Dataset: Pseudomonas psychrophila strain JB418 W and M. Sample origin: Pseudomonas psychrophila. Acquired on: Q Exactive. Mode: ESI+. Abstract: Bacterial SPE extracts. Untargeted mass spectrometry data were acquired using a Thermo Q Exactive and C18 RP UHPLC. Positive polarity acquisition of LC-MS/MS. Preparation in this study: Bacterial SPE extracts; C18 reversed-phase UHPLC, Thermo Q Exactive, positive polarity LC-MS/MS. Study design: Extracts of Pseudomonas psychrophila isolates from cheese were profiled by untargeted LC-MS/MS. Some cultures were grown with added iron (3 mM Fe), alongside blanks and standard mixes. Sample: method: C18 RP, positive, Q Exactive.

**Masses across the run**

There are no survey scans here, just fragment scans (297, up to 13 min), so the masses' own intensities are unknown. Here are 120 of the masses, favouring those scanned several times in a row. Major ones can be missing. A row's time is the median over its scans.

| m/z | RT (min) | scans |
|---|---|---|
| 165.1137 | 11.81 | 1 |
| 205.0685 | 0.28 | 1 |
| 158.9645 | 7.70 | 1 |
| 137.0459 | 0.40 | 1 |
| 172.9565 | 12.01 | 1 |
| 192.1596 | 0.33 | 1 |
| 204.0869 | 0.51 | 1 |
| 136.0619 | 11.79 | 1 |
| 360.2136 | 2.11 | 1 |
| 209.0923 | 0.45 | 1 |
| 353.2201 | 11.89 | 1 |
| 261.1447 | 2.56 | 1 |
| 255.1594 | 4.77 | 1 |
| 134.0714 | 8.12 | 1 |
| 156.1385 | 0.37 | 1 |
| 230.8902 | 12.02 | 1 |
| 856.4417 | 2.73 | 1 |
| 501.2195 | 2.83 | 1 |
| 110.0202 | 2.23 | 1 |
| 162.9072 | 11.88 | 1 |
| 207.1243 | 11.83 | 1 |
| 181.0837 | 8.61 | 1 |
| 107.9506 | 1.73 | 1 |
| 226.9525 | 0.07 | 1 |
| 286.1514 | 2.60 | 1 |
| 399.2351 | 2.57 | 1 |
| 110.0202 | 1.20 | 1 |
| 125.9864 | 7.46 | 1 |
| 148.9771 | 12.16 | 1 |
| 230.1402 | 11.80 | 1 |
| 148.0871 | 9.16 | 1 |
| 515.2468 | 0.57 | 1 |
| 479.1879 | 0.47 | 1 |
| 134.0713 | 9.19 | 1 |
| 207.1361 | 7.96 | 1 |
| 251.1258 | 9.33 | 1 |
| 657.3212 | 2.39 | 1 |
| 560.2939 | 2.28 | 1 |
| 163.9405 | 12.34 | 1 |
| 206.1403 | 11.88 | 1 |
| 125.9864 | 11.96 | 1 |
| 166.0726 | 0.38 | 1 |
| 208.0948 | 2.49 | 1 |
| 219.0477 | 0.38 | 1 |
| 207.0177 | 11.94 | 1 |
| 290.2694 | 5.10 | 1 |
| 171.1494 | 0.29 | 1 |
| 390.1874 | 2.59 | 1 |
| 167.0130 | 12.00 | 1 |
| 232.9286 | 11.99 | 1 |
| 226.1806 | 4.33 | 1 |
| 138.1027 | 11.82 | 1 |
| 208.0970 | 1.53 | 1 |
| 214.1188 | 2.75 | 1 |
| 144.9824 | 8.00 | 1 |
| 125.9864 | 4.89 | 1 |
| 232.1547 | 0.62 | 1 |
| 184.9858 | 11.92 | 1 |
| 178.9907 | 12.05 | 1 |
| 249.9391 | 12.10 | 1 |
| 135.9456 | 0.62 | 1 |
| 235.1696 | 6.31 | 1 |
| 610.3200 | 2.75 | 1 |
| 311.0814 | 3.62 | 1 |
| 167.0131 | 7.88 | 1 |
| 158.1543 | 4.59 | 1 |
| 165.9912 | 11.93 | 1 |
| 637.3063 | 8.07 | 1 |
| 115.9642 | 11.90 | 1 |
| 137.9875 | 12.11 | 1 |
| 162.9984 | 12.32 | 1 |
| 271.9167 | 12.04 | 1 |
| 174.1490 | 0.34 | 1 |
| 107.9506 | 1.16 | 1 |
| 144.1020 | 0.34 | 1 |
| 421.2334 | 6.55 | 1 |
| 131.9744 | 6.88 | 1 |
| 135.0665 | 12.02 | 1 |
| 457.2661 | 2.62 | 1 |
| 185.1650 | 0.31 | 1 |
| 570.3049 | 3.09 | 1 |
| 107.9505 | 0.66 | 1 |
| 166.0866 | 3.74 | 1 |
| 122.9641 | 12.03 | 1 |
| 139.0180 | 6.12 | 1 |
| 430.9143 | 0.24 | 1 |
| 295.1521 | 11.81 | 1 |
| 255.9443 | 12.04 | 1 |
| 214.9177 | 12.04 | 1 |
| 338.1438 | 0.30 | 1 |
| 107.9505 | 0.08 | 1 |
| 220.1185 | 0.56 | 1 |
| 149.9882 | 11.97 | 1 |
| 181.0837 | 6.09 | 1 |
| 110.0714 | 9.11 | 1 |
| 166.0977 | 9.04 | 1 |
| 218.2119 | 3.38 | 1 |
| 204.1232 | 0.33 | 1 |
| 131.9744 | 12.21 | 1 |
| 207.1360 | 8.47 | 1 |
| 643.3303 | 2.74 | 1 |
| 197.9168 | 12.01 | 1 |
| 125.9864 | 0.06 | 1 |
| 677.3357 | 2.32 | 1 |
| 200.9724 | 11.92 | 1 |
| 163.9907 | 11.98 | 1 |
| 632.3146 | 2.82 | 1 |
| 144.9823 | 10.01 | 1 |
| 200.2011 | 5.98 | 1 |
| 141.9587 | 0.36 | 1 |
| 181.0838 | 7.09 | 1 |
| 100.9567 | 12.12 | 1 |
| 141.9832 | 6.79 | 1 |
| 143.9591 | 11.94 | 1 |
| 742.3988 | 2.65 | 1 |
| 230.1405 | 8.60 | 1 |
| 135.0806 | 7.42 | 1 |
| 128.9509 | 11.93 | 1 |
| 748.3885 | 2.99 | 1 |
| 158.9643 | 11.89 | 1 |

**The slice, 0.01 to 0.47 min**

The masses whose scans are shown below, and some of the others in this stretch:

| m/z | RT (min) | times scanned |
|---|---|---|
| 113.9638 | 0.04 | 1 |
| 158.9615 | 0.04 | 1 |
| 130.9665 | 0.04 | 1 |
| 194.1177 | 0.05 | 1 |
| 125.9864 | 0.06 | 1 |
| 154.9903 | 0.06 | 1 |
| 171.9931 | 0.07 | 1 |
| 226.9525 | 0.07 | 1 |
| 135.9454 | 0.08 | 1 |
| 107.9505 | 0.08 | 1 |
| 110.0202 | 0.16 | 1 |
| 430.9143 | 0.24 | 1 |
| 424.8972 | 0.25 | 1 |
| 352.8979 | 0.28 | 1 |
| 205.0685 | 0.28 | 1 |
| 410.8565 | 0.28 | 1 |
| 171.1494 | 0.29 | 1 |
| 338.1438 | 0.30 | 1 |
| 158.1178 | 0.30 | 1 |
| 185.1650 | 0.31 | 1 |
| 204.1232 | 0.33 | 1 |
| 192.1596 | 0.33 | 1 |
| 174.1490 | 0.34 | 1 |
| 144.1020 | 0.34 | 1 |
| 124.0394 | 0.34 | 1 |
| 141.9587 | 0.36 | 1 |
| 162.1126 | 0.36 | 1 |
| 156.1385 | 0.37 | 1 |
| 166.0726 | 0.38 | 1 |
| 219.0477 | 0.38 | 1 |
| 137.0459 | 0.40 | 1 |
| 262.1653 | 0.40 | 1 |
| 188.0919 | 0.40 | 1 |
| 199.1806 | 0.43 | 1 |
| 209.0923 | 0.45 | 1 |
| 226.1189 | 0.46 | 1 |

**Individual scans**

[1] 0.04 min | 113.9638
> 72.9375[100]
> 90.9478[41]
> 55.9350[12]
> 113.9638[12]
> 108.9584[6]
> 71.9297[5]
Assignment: Likely inorganic or metal-containing ion.

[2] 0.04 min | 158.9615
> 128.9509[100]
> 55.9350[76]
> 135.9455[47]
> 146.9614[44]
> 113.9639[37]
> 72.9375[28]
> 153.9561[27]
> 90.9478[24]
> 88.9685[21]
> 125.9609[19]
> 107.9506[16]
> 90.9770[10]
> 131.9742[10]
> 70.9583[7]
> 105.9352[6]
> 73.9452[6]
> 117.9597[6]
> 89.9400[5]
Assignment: Likely salt cluster ion.

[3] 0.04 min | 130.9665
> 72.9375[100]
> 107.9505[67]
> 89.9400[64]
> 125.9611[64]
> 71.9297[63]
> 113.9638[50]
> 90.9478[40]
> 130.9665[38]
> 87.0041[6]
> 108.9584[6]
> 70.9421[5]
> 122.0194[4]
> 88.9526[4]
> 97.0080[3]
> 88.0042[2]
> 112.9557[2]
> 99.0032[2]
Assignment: Likely inorganic or metal-containing ion.

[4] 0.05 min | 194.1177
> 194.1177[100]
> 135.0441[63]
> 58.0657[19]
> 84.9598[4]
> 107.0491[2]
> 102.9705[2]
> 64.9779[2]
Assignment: [M]+ of C11H16NO2; best candidate, uncertain: (4-carboxyphenyl)methyl-trimethylazanium, C[N+](C)(C)Cc1ccc(C(=O)O)cc1.
Peaks:
58.0657 = C3H8N+ loss of C8H8O2
135.0441 = C8H7O2+ loss of C3H9N
194.1177 = C11H16NO2+ precursor
Candidates for C11H16NO2 [M]+, with the chance of each:
(4-carboxyphenyl)methyl-trimethylazanium, C[N+](C)(C)Cc1ccc(C(=O)O)cc1: 0.58
(3-carboxyphenyl)methyl-trimethylazanium, C[N+](C)(C)Cc1cccc(C(=O)O)c1: 0.06
other: 0.36

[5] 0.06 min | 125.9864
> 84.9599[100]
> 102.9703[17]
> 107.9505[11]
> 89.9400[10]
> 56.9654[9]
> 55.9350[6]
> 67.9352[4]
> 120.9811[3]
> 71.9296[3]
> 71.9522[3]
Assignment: Likely inorganic or metal-containing ion.

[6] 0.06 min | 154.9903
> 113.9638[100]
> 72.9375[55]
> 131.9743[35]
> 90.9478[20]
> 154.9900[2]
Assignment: Likely inorganic or metal-containing ion.

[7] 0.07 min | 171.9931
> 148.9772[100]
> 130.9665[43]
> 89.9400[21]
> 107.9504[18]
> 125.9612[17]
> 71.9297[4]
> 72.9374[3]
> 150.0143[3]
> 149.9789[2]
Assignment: Likely inorganic or metal-containing ion.

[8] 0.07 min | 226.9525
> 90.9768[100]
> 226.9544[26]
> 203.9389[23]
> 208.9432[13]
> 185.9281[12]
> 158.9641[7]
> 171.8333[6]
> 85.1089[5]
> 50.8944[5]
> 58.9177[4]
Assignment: Likely salt cluster ion.

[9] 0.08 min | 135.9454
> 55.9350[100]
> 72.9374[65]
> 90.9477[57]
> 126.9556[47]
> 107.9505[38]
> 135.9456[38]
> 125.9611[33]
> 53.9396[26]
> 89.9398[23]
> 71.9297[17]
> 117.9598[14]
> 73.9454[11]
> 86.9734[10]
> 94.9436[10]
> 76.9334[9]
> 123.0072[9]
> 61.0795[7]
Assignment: Likely inorganic or metal-containing ion.

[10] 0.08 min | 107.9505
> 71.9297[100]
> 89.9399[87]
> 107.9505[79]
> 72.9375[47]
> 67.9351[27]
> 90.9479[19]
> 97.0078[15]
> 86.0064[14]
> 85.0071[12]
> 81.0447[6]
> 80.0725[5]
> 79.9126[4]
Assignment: Likely inorganic or metal-containing ion.

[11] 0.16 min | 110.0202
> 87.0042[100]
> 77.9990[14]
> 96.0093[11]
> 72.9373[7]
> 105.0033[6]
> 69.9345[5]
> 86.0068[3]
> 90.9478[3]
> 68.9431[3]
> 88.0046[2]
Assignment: Likely inorganic or metal-containing ion.

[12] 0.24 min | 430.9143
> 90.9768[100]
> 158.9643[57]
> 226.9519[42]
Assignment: Likely salt cluster ion.

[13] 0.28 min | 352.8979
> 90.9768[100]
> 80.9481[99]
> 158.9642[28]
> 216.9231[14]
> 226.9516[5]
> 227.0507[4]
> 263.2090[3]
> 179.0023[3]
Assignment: Likely inorganic or metal-containing ion.

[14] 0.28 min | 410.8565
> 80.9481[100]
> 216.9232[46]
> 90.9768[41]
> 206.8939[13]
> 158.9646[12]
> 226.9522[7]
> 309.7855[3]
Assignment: Likely inorganic or metal-containing ion.

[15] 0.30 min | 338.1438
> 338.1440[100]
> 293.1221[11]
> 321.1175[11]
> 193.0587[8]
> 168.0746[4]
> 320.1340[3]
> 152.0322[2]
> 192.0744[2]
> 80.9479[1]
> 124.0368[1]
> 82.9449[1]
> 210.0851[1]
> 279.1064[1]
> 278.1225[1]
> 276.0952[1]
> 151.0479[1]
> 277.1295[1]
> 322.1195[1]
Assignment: [M+Na]+ of C12H21N5O5; probably N2-Acetyl-glutaminyl-glutamamide, CC(=O)NC(CCC(N)=O)C(=O)NC(CCC(N)=O)C(N)=O or a near isomer. Class: Carboxylic acids and derivatives.
Peaks:
124.0368 = C4H7NNaO2+
151.0479 = C5H8N2NaO2+ loss of C7H13N3O3
152.0322 = C5H7NNaO3+ loss of C7H14N4O2
168.0746 = C5H11N3NaO2+ loss of C7H10N2O3
192.0744 = C7H11N3NaO2+ loss of C5H10N2O3
193.0587 = C7H10N2NaO3+ loss of C5H11N3O2
210.0851 = C7H13N3NaO3+ loss of C5H8N2O2
276.0952 = C11H15N3NaO4+ loss of CH6N2O
278.1225 = C10H17N5NaO3+ loss of C2H4O2
279.1064 = C10H16N4NaO4+ loss of C2H5NO
293.1221 = C11H18N4NaO4+ loss of CH3NO
320.1340 = C12H19N5NaO4+ loss of H2O
321.1175 = C12H18N4NaO5+ loss of NH3
338.1440 = C12H21N5NaO5+ precursor

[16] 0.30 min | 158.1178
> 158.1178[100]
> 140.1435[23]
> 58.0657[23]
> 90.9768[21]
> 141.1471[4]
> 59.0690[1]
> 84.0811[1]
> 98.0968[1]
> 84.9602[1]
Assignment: Composition C8H16NO2+; not identified further.

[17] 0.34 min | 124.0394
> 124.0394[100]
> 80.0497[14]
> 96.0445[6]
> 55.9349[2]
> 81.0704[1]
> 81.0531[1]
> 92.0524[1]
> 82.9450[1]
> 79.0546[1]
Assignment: Likely nicotinic acid, O=C(O)c1cccnc1 (C6H5NO2, [M+H]+).
Peaks:
80.0497 = C5H6N+ loss of CO2
96.0445 = C5H6NO+ loss of CO
124.0394 = C6H6NO2+ precursor
Candidates for C6H5NO2 [M+H]+, with the chance of each:
nicotinic acid, O=C(O)c1cccnc1: 0.74
Isonicotinic acid, O=C(O)c1ccncc1: 0.09
1,4-dihydrofuro[3,4-b]pyrrol-6-one, O=C1OCc2cc[nH]c21: 0.05
other: 0.12

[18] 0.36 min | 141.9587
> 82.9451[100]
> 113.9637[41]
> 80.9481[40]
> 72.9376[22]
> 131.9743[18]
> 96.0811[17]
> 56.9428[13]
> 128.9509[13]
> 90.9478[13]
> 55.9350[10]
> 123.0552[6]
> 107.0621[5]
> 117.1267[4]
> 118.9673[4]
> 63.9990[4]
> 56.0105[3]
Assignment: Likely inorganic or metal-containing ion.

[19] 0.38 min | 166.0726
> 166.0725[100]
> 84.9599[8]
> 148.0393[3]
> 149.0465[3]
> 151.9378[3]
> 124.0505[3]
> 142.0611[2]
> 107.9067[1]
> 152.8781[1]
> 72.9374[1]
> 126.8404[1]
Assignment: C6H8N5O+; most likely C6H7N5O as [M+H]+. No structure assigned.

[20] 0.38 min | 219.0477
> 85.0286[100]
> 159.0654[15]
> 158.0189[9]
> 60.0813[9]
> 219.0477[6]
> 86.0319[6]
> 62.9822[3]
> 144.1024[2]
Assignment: C6H12NaO7+; most likely C6H12O7 as [M+Na]+. No structure assigned.
Peaks:
85.0286 = C4H5O2+
219.0477 = C6H12NaO7+ precursor
Candidates for C6H12O7 [M+Na]+, with the chance of each:
6-hydroperoxycyclohexane-1,2,3,4,5-pentol, OOC1C(O)C(O)C(O)C(O)C1O: 0.05
6-(hydroperoxymethyl)oxane-2,3,4,5-tetrol, OOCC1OC(O)C(O)C(O)C1O: 0.05
1-(dioxiran-3-yl)pentane-1,2,3,4,5-pentol, OCC(O)C(O)C(O)C(O)C1OO1: 0.05
2-hydroperoxy-6-(hydroxymethyl)oxane-3,4,5-triol, OCC1OC(OO)C(O)C(O)C1O: 0.03
other: 0.82

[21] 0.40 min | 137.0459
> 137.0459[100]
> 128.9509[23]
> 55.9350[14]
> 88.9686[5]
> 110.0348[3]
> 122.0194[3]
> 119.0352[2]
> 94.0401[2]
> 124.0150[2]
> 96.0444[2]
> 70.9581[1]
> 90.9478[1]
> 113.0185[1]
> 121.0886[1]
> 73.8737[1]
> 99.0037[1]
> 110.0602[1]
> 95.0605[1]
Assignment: C5H5N4O+; most likely C5H4N4O as [M+H]+. No structure assigned.

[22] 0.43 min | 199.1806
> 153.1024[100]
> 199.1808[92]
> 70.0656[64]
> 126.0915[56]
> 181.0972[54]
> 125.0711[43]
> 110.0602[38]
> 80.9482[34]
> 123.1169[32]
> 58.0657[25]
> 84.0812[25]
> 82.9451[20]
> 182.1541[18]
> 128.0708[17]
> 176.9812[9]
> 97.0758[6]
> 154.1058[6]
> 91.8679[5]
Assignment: Composition C11H23N2O+; not identified further. A better scan would help confirm this.

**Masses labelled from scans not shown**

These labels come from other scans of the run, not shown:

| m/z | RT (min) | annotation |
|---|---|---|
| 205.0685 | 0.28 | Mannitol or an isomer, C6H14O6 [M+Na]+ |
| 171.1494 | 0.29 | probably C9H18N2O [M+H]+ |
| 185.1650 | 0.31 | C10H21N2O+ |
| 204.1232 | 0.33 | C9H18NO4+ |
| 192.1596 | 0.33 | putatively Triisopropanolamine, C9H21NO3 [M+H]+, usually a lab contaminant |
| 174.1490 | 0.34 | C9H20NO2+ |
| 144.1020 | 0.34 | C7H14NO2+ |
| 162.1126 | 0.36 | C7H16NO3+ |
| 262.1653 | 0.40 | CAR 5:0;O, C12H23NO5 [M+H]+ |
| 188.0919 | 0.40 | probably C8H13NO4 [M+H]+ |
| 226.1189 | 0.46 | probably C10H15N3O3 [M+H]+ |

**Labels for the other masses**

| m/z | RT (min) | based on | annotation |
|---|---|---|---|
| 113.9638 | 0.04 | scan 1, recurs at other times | probably an inorganic or metal-containing ion (perhaps background, or a peak's tail) |
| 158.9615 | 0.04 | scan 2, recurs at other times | probably a salt cluster ion (perhaps background, or a peak's tail) |
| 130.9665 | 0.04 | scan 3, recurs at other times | probably an inorganic or metal-containing ion (perhaps background, or a peak's tail) |
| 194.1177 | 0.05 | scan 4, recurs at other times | tentatively (4-carboxyphenyl)methyl-trimethylazanium, C11H16NO2 [M]+, usually a lab contaminant (perhaps background, or a peak's tail) |
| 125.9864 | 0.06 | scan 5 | probably an inorganic or metal-containing ion |
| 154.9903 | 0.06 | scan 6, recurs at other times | probably an inorganic or metal-containing ion (perhaps background, or a peak's tail) |
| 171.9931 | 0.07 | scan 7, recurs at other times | probably an inorganic or metal-containing ion (perhaps background, or a peak's tail) |
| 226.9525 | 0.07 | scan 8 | probably a salt cluster ion |
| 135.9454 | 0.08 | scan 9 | probably an inorganic or metal-containing ion |
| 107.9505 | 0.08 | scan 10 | probably an inorganic or metal-containing ion |
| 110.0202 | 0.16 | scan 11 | probably an inorganic or metal-containing ion |
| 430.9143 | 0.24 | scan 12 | probably a salt cluster ion |
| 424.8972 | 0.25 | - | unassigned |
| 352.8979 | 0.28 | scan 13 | probably an inorganic or metal-containing ion |
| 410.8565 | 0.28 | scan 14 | probably an inorganic or metal-containing ion |
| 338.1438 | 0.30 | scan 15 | likely N2-Acetyl-glutaminyl-glutamamide or an isomer, C12H21N5O5 [M+Na]+ |
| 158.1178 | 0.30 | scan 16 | probably C8H16NO2+ |
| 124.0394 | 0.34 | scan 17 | likely nicotinic acid, C6H5NO2 [M+H]+ |
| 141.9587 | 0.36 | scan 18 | probably an inorganic or metal-containing ion |
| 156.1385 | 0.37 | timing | probably [M+H-2H2O]+ of the molecule that gives 192.1596 (putatively Triisopropanolamine), usually a lab contaminant |
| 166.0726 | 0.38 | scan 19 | probably C6H7N5O [M+H]+ |
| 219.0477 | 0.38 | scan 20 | probably C6H12O7 [M+Na]+ |
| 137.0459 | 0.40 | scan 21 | probably C5H4N4O [M+H]+ |
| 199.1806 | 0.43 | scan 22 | probably C11H23N2O+ |
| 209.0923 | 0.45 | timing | probably [M+H-NH3]+ of the molecule that gives 226.1189 (C10H15N3O3) |

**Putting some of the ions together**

- At 0.33 min, 2 masses probably come from one molecule, putatively Triisopropanolamine (C9H21NO3), usually a lab contaminant: 192.1596 [M+H]+ and 156.1385 [M+H-2H2O]+.
- At 0.46 min, 2 masses probably come from one molecule, C10H15N3O3: 226.1189 [M+H]+ and 209.0923 [M+H-NH3]+.